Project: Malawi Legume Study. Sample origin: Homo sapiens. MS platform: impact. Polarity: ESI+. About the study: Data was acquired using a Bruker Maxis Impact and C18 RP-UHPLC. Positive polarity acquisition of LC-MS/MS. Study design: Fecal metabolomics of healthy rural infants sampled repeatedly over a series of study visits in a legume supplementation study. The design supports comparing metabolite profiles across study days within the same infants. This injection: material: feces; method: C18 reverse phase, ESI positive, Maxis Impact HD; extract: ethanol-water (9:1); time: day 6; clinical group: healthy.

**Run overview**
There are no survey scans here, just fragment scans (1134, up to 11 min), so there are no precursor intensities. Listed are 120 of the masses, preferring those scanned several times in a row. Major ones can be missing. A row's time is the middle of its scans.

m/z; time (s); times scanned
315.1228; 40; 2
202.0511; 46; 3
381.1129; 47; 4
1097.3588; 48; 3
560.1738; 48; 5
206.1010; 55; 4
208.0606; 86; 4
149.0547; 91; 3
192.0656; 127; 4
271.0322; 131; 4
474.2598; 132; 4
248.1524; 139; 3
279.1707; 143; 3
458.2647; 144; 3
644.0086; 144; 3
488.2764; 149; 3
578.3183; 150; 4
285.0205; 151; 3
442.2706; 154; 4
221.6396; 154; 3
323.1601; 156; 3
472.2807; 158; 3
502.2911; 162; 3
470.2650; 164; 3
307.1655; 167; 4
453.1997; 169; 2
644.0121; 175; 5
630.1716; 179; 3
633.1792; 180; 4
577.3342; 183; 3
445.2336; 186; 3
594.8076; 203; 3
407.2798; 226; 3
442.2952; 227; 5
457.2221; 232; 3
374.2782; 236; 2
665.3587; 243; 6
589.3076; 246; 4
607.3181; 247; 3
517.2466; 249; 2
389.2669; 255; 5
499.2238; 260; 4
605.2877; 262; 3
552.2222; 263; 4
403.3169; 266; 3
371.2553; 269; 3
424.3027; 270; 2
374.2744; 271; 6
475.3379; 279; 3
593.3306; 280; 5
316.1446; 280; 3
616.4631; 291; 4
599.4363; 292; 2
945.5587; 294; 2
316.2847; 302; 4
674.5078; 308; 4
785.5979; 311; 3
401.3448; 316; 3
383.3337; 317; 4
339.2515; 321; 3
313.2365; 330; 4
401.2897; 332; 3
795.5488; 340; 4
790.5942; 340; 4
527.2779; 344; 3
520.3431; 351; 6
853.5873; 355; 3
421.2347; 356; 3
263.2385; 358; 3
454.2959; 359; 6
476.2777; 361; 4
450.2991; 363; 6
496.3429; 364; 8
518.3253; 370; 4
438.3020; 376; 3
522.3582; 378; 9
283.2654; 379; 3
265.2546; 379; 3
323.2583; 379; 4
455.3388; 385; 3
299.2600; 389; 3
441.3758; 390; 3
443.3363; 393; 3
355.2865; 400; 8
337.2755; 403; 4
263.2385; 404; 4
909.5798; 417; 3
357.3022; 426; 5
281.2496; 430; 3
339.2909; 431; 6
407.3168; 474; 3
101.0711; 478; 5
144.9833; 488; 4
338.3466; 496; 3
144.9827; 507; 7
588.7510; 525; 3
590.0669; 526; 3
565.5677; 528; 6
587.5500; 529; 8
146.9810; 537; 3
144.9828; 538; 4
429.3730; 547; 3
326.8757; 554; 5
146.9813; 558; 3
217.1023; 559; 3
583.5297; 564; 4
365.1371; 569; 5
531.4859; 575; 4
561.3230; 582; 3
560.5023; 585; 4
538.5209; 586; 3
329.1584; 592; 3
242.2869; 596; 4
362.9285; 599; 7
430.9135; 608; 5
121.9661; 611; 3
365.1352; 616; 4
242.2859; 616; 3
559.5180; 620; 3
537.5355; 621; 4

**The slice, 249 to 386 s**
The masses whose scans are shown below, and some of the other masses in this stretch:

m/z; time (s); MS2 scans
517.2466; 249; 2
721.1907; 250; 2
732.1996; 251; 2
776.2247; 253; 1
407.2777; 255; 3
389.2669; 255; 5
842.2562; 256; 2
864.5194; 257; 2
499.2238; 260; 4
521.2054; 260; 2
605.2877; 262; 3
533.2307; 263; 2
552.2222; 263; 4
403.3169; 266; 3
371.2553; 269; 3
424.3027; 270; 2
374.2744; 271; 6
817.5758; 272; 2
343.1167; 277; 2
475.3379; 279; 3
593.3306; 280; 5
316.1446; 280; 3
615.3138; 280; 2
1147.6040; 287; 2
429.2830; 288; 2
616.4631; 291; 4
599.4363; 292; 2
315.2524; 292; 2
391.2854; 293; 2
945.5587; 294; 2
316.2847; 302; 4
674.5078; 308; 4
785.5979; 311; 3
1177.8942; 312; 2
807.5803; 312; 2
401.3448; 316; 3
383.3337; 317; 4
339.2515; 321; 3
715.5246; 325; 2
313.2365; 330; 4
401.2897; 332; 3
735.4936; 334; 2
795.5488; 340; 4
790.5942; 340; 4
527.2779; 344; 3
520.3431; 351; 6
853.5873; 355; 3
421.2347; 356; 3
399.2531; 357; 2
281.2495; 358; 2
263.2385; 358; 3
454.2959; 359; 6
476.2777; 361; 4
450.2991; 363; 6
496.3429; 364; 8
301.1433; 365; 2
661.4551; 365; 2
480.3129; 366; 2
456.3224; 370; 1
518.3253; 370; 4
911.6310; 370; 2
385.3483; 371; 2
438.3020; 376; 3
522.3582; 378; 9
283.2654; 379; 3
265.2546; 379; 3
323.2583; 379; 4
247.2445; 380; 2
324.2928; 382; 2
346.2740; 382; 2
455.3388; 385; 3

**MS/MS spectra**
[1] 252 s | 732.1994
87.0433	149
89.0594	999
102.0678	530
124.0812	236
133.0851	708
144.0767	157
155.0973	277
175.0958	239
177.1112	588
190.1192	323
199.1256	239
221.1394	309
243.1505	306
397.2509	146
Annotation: Best ion formula, uncertain: C37H34NO15+. A better scan would help confirm this. Confidence 0.73.

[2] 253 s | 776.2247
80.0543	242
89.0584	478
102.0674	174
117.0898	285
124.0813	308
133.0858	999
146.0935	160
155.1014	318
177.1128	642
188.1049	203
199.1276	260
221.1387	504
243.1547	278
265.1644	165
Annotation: Best ion formula, uncertain: C32H42NO21+. A better scan would help confirm this. Confidence 0.70.

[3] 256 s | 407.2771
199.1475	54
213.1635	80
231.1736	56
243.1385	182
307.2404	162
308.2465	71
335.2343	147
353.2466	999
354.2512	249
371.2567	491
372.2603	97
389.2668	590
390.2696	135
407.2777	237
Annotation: Fragment formulas: 389.2668 C24H37O4+, 371.2567 C24H35O3+, 353.2466 C24H33O2+, 335.2343 C24H31O+, 307.2404 C23H31+, 213.1635 C16H21+. [M+H]+ of C24H38O5; best candidate, uncertain: 3-alpha-7-beta-12-keto, CC(CCC(=O)O)C1CCC2C3C(O)CC4CC(O)CCC4(C)C3CC(=O)C12C. Confidence 0.57. Likely class: Steroids and steroid derivatives.
Candidates for C24H38O5 [M+H]+, with the chance of each:
  3-alpha-7-beta-12-keto, CC(CCC(=O)O)C1CCC2C3C(O)CC4CC(O)CCC4(C)C3CC(=O)C12C: 0.57
  3alpha,12beta-Dihydroxy-11-oxo-5beta-cholan-24-oic Acid, CC(CCC(=O)O)C1CCC2C3CCC4CC(O)CCC4(C)C3C(=O)C(O)C12C: 0.05
  CC(CCC(=O)O)C1CC(=O)C2C3CCC4CC(O)CCC4(C)C3CC(O)C12C: 0.04
  other: 0.34

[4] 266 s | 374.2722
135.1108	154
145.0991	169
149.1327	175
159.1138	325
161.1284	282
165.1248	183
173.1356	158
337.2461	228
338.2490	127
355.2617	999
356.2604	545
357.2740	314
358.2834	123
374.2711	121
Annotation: Best ion formula, uncertain: C23H36NO3+. A better scan would help confirm this. Much of the strong signal is not assigned to this ion.

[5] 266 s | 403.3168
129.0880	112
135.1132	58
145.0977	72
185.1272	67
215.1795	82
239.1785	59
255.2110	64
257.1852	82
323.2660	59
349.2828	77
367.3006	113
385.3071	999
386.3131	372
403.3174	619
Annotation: Assigned product ions: 385.3071 C26H41O2+, 367.3006 C26H39O+, 215.1795 C16H23+. Tentatively CC(CCC(O)CCO)C1CCC2C3C(O)CC4CC(O)CCC4(C)C3CC(O)C12C or a related isomer (C26H46O5, [M+H-2H2O]+). Confidence 0.64. Likely class: Steroids and steroid derivatives.

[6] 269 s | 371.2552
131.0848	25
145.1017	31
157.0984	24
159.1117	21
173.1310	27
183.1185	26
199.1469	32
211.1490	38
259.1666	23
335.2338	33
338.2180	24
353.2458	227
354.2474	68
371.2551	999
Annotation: Best ion formula, uncertain: C24H35O3+. Confidence 0.88. Likely class: Steroids and steroid derivatives. A better scan would help confirm this.

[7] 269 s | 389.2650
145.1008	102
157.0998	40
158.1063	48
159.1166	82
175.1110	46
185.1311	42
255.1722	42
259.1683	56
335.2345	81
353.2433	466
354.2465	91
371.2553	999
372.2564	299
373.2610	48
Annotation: This mass peaks at the same time as that of scan 3, and together they fit one molecule, C24H38O5, as [M+H]+ there and [M+H-H2O]+ here. Without that clue: Tentatively 2b-Hydroxycholate, CC(CCC(=O)O)C1CCC2C3C(O)CC4CC(O)C(O)CC4(C)C3CC(O)C12C or a related isomer (C24H40O6, [M+H-2H2O]+). Confidence 0.60. Likely class: Steroids and steroid derivatives.

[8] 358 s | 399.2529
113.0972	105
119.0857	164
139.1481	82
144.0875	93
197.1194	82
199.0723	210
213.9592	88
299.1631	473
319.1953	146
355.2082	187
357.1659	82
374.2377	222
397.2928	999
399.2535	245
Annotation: Fragment formulas: 299.1631 C12H28O6P+, 199.0723 C6H16O5P+, 119.0857 C9H11+. Best ion formula, uncertain: C18H40O7P+.

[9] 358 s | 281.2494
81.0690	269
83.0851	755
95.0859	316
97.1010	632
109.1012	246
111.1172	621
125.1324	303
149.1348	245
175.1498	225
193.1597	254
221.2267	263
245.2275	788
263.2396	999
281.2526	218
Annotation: C18H33O2+; most likely C18H32O2 as [M+H]+. No structure assigned. Confidence 0.84. Likely class: Fatty Acyls.

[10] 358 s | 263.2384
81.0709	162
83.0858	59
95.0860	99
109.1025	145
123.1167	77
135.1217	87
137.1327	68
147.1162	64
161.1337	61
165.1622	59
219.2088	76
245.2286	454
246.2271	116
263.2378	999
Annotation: Appears at about the same time as scan 9, and the two masses fit one molecule, C18H32O2, as [M+H]+ there and [M+H-H2O]+ here. That would make the ion C18H31O+.

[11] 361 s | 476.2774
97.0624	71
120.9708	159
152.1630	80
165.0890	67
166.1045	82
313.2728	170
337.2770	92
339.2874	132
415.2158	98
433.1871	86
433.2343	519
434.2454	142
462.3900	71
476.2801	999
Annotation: Peaks explained: 433.2343 C19H39NaO7P+, 339.2874 C19H40NaO3+, 313.2728 C19H37O3+, 97.0624 C4H10NaO+. A weak lead: LPE 16:0, C21H44NO7P, [M+Na]+. Confidence 0.56.

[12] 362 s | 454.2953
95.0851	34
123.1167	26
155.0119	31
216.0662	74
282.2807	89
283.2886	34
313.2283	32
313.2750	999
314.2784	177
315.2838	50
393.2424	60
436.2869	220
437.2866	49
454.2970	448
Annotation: Elutes with scan 11, and together they fit one molecule, C21H44NO7P, as [M+Na]+ there and [M+H]+ here. A weak lead: LPE 16:0, C21H44NO7P, [M+H]+. Confidence 0.61.

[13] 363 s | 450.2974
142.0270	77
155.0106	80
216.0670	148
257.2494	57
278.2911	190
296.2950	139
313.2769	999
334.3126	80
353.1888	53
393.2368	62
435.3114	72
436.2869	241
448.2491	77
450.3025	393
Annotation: A weak lead: LPE O-17:2, C22H44NO6P, [M+H]+. A better scan would help confirm this. Confidence 0.54.

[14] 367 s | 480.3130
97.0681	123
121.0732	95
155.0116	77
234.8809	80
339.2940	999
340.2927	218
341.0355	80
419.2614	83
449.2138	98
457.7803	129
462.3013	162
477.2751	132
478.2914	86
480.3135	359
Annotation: Best ion formula, uncertain: C23H47NO7P+. Much of the strong signal is not assigned to this ion.

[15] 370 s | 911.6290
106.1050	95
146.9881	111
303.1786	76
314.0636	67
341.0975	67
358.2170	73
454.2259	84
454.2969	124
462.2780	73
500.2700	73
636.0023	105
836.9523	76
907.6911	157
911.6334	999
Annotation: Best ion formula, uncertain: C45H92NaO16+. This ion alone may not settle the call.

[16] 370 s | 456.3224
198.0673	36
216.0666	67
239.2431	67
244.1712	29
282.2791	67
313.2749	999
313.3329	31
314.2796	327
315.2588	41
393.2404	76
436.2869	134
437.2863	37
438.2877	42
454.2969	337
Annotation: Best ion formula, uncertain: C21H46NO9+. A better scan would help confirm this. Confidence 0.70.

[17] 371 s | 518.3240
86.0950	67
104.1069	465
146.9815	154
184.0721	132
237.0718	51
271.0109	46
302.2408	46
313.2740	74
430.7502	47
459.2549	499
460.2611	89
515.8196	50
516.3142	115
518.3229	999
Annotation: Assigned product ions: 146.9815 C2H5NaO4P+, 104.1069 C5H14NO+. Best ion formula, uncertain: C24H50NNaO7P+. Confidence 0.80. Likely class: Glycerophospholipids.

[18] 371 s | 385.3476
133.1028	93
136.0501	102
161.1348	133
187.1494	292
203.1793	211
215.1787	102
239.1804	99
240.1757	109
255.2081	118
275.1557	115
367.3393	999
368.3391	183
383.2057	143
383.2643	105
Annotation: Fragments: 367.3393 C27H43+, 203.1793 C15H23+, 187.1494 C14H19+. Best ion formula, uncertain: C27H45O+. Confidence 0.84. Likely class: Steroids and steroid derivatives.
Candidates for C27H44O [M+H]+, with the chance of each:
  Vitamin D3, C=C1CCC(O)CC1=CC=C1CCCC2(C)C1CCC2C(C)CCCC(C)C: 0.09
  CC(=CCCC(C)C1CCC2C3=C(CCC21C)C1(C)CCCCC1CC3)CO: 0.05
  other: 0.86

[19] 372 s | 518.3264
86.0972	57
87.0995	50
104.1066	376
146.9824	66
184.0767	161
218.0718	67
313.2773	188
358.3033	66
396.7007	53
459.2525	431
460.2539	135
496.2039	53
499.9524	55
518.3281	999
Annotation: Fragments: 459.2525 C21H41NaO7P+, 184.0767 C12H10NO+, 104.1066 C5H14NO+, 86.0972 C5H12N+. A weak lead: LPC 16:0, C24H50NO7P, [M+Na]+. Confidence 0.58.

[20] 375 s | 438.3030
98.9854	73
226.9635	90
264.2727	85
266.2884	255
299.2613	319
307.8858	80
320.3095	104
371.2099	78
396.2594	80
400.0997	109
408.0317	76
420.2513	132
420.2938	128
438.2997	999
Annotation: Best ion formula, uncertain: C21H45NO6P+. A better scan would help confirm this.

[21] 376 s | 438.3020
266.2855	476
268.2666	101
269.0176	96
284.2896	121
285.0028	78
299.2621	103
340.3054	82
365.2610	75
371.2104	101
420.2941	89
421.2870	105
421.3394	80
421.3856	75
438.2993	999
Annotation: The ion is C21H45NO6P+. A better scan would help confirm this.

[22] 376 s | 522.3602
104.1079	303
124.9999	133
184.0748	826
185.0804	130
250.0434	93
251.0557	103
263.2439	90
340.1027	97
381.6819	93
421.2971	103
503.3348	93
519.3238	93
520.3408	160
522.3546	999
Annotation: The ion is C26H53NO7P+. Confidence 0.95. Likely class: Glycerophospholipids. A better scan would help confirm this.

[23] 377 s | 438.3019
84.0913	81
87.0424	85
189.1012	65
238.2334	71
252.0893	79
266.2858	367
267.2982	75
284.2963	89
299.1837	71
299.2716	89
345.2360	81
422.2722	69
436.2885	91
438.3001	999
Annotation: The ion is C21H45NO6P+. A better scan would help confirm this.

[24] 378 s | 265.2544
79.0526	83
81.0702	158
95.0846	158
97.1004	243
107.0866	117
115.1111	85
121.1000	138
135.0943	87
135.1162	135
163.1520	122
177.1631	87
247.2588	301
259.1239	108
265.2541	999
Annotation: Assigned product ions: 97.1004 C7H13+, 95.0846 C7H11+, 81.0702 C6H9+. Best ion formula, uncertain: C18H33O+. Confidence 0.84.

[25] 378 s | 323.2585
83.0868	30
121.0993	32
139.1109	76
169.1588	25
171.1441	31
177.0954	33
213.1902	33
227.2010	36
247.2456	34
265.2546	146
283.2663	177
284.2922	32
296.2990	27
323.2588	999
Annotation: Best ion formula, uncertain: C20H35O3+. Confidence 0.79.
Candidates for C20H34O3 [M+H]+, with the chance of each:
  3,7-dimethylocta-2,6-dienyl 4-oxodecanoate, CCCCCCC(=O)CCC(=O)OCC=C(C)CCC=C(C)C: 0.10
  oxiren-2-yl (Z)-octadec-9-enoate, CCCCCCCCC=CCCCCCCCC(=O)OC1=CO1: 0.08
  other: 0.82

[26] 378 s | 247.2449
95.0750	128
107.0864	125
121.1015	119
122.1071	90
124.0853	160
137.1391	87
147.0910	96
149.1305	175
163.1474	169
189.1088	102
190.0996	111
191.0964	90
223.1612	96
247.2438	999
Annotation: Best ion formula, uncertain: C18H31+. A better scan would help confirm this.

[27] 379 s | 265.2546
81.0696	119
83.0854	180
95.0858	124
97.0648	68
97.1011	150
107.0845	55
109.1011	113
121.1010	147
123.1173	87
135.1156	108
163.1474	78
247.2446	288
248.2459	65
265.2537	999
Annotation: Assigned product ions: 247.2446 C18H31+, 121.1010 C9H13+, 97.1011 C7H13+, 95.0858 C7H11+, 83.0854 C6H11+, 81.0696 C6H9+. The ion is C18H33O+. Confidence 1.00. Likely class: Fatty Acyls.

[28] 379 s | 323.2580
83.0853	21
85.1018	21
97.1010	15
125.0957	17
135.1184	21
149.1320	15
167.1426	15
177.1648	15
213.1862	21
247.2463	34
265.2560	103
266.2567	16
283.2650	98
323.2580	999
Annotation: Fragment formulas: 283.2650 C18H35O2+, 213.1862 C13H25O2+. Best ion formula, uncertain: C18H36NaO3+. Confidence 0.85.

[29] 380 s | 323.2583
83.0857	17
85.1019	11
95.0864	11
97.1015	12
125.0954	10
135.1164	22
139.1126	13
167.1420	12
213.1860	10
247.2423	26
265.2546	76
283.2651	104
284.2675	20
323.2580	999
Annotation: Fragment formulas: 283.2651 C18H35O2+, 265.2546 C18H33O+, 135.1164 C10H15+. Best ion formula, uncertain: C18H36NaO3+. Confidence 0.85.

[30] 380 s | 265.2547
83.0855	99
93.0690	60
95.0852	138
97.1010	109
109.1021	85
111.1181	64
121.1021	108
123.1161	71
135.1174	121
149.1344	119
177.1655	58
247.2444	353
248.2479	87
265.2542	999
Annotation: Best ion formula, uncertain: C18H33O+. A better scan would help confirm this. Confidence 0.83.

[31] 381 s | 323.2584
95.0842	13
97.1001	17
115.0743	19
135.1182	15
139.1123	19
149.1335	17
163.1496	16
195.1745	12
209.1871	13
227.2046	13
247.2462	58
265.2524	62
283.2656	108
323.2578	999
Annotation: Peaks explained: 283.2656 C18H35O2+, 115.0743 C6H11O2+. Best ion formula, uncertain: C18H36NaO3+. Confidence 0.85.

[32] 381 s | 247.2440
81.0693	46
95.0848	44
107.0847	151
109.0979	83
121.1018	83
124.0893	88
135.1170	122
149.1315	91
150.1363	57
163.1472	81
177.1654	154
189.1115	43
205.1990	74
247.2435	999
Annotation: Assigned product ions: 177.1654 C13H21+, 163.1472 C12H19+, 149.1315 C11H17+, 135.1170 C10H15+, 121.1018 C9H13+, 107.0847 C8H11+. Best ion formula, uncertain: C18H31+. Confidence 0.80.

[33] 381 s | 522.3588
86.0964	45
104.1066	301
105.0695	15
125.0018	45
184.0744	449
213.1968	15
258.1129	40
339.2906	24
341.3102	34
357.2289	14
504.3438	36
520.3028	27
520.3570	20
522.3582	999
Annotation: Best ion formula, uncertain: C26H53NO7P+. A better scan would help confirm this. Confidence 0.89.

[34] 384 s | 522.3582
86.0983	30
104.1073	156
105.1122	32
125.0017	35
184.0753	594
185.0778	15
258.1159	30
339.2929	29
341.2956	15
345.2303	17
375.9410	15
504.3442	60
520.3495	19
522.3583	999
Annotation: Best ion formula, uncertain: C26H53NO7P+. A better scan would help confirm this. Confidence 0.85.

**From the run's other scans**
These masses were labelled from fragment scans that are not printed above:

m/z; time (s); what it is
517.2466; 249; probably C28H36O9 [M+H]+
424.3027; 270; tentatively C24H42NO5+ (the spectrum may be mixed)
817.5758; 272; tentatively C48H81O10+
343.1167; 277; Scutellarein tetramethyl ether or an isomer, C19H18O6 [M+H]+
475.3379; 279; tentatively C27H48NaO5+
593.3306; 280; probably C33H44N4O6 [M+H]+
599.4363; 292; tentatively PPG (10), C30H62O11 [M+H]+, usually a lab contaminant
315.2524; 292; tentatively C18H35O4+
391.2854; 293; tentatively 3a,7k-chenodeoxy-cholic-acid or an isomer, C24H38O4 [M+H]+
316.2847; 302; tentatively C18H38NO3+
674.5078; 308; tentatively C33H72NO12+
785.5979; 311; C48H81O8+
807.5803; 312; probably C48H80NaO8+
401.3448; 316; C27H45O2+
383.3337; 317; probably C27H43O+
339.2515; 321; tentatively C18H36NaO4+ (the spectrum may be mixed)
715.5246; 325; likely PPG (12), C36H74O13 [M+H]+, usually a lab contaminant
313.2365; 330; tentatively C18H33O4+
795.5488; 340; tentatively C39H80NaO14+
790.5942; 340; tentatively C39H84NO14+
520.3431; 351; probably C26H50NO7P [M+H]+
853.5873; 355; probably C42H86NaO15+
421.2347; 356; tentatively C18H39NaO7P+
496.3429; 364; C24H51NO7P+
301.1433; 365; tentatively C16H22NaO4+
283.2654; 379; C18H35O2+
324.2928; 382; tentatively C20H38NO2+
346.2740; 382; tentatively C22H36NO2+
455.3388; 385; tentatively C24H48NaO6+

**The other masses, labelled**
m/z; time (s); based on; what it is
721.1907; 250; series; likely an ethoxylated polymer, one of a series 44.026 Da apart in neutral mass
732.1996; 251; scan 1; tentatively C37H34NO15+, in a PEG-type series, so probably a contaminant
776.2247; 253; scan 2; tentatively C32H42NO21+, in a PEG-type series, so probably a contaminant
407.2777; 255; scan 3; tentatively 3-alpha-7-beta-12-keto, C24H38O5 [M+H]+
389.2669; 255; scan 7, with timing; tentatively 2b-Hydroxycholate or an isomer, C24H40O6 [M+H-2H2O]+, though it may just be [M+H-H2O]+ of the molecule that gives 407.2777 (tentatively 3-alpha-7-beta-12-keto)
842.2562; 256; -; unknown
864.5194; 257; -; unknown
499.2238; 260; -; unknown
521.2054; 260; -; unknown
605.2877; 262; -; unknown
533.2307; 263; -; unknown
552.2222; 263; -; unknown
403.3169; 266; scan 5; tentatively CC(CCC(O)CCO)C1CCC2C3C(O)CC4CC(O)CCC4(C)C3CC(O)C12C or an isomer, C26H46O5 [M+H-2H2O]+
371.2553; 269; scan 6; tentatively C24H35O3+
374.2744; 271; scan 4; tentatively C23H36NO3+ (the spectrum may be mixed)
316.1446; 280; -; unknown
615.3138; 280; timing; probably [M+Na]+ of the molecule that gives 593.3306 (C33H44N4O6)
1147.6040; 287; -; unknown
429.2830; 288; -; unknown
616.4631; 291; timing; probably [M+NH4]+ of the molecule that gives 599.4363 (tentatively PPG (10)), usually a lab contaminant
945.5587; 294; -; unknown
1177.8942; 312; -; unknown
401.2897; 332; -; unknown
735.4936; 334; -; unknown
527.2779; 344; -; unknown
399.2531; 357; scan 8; tentatively C18H40O7P+
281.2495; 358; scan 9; probably C18H32O2 [M+H]+
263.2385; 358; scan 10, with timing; probably [M+H-H2O]+ of the molecule that gives 281.2495 (C18H32O2)
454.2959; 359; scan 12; tentatively LPE 16:0, C21H44NO7P [M+H]+
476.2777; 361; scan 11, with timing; probably [M+Na]+ of the molecule that gives 454.2959 (tentatively LPE 16:0)
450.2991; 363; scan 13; tentatively LPE O-17:2, C22H44NO6P [M+H]+
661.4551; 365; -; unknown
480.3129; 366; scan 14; tentatively C23H47NO7P+ (the spectrum may be mixed)
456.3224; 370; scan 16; tentatively C21H46NO9+
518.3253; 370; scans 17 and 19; tentatively LPC 16:0, C24H50NO7P [M+Na]+
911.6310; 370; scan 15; tentatively C45H92NaO16+
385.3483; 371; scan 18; tentatively C27H45O+
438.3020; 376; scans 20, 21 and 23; tentatively C21H45NO6P+
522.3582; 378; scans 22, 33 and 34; probably C26H53NO7P+
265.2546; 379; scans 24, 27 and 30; tentatively C18H33O+
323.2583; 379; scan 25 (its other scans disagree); tentatively C20H35O3+
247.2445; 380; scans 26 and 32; tentatively C18H31+

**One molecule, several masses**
- At 280 s, 2 masses probably come from one molecule, C33H44N4O6: 593.3306 [M+H]+ and 615.3138 [M+Na]+.
- At 292 s, 2 masses probably come from one molecule, tentatively PPG (10) (C30H62O11), usually a lab contaminant: 599.4363 [M+H]+ and 616.4631 [M+NH4]+.
- At 358 s, 2 masses probably come from one molecule, C18H32O2: 281.2495 [M+H]+ and 263.2385 [M+H-H2O]+.
- At 359 s, 2 masses probably come from one molecule, tentatively LPE 16:0 (C21H44NO7P): 454.2959 [M+H]+ and 476.2777 [M+Na]+.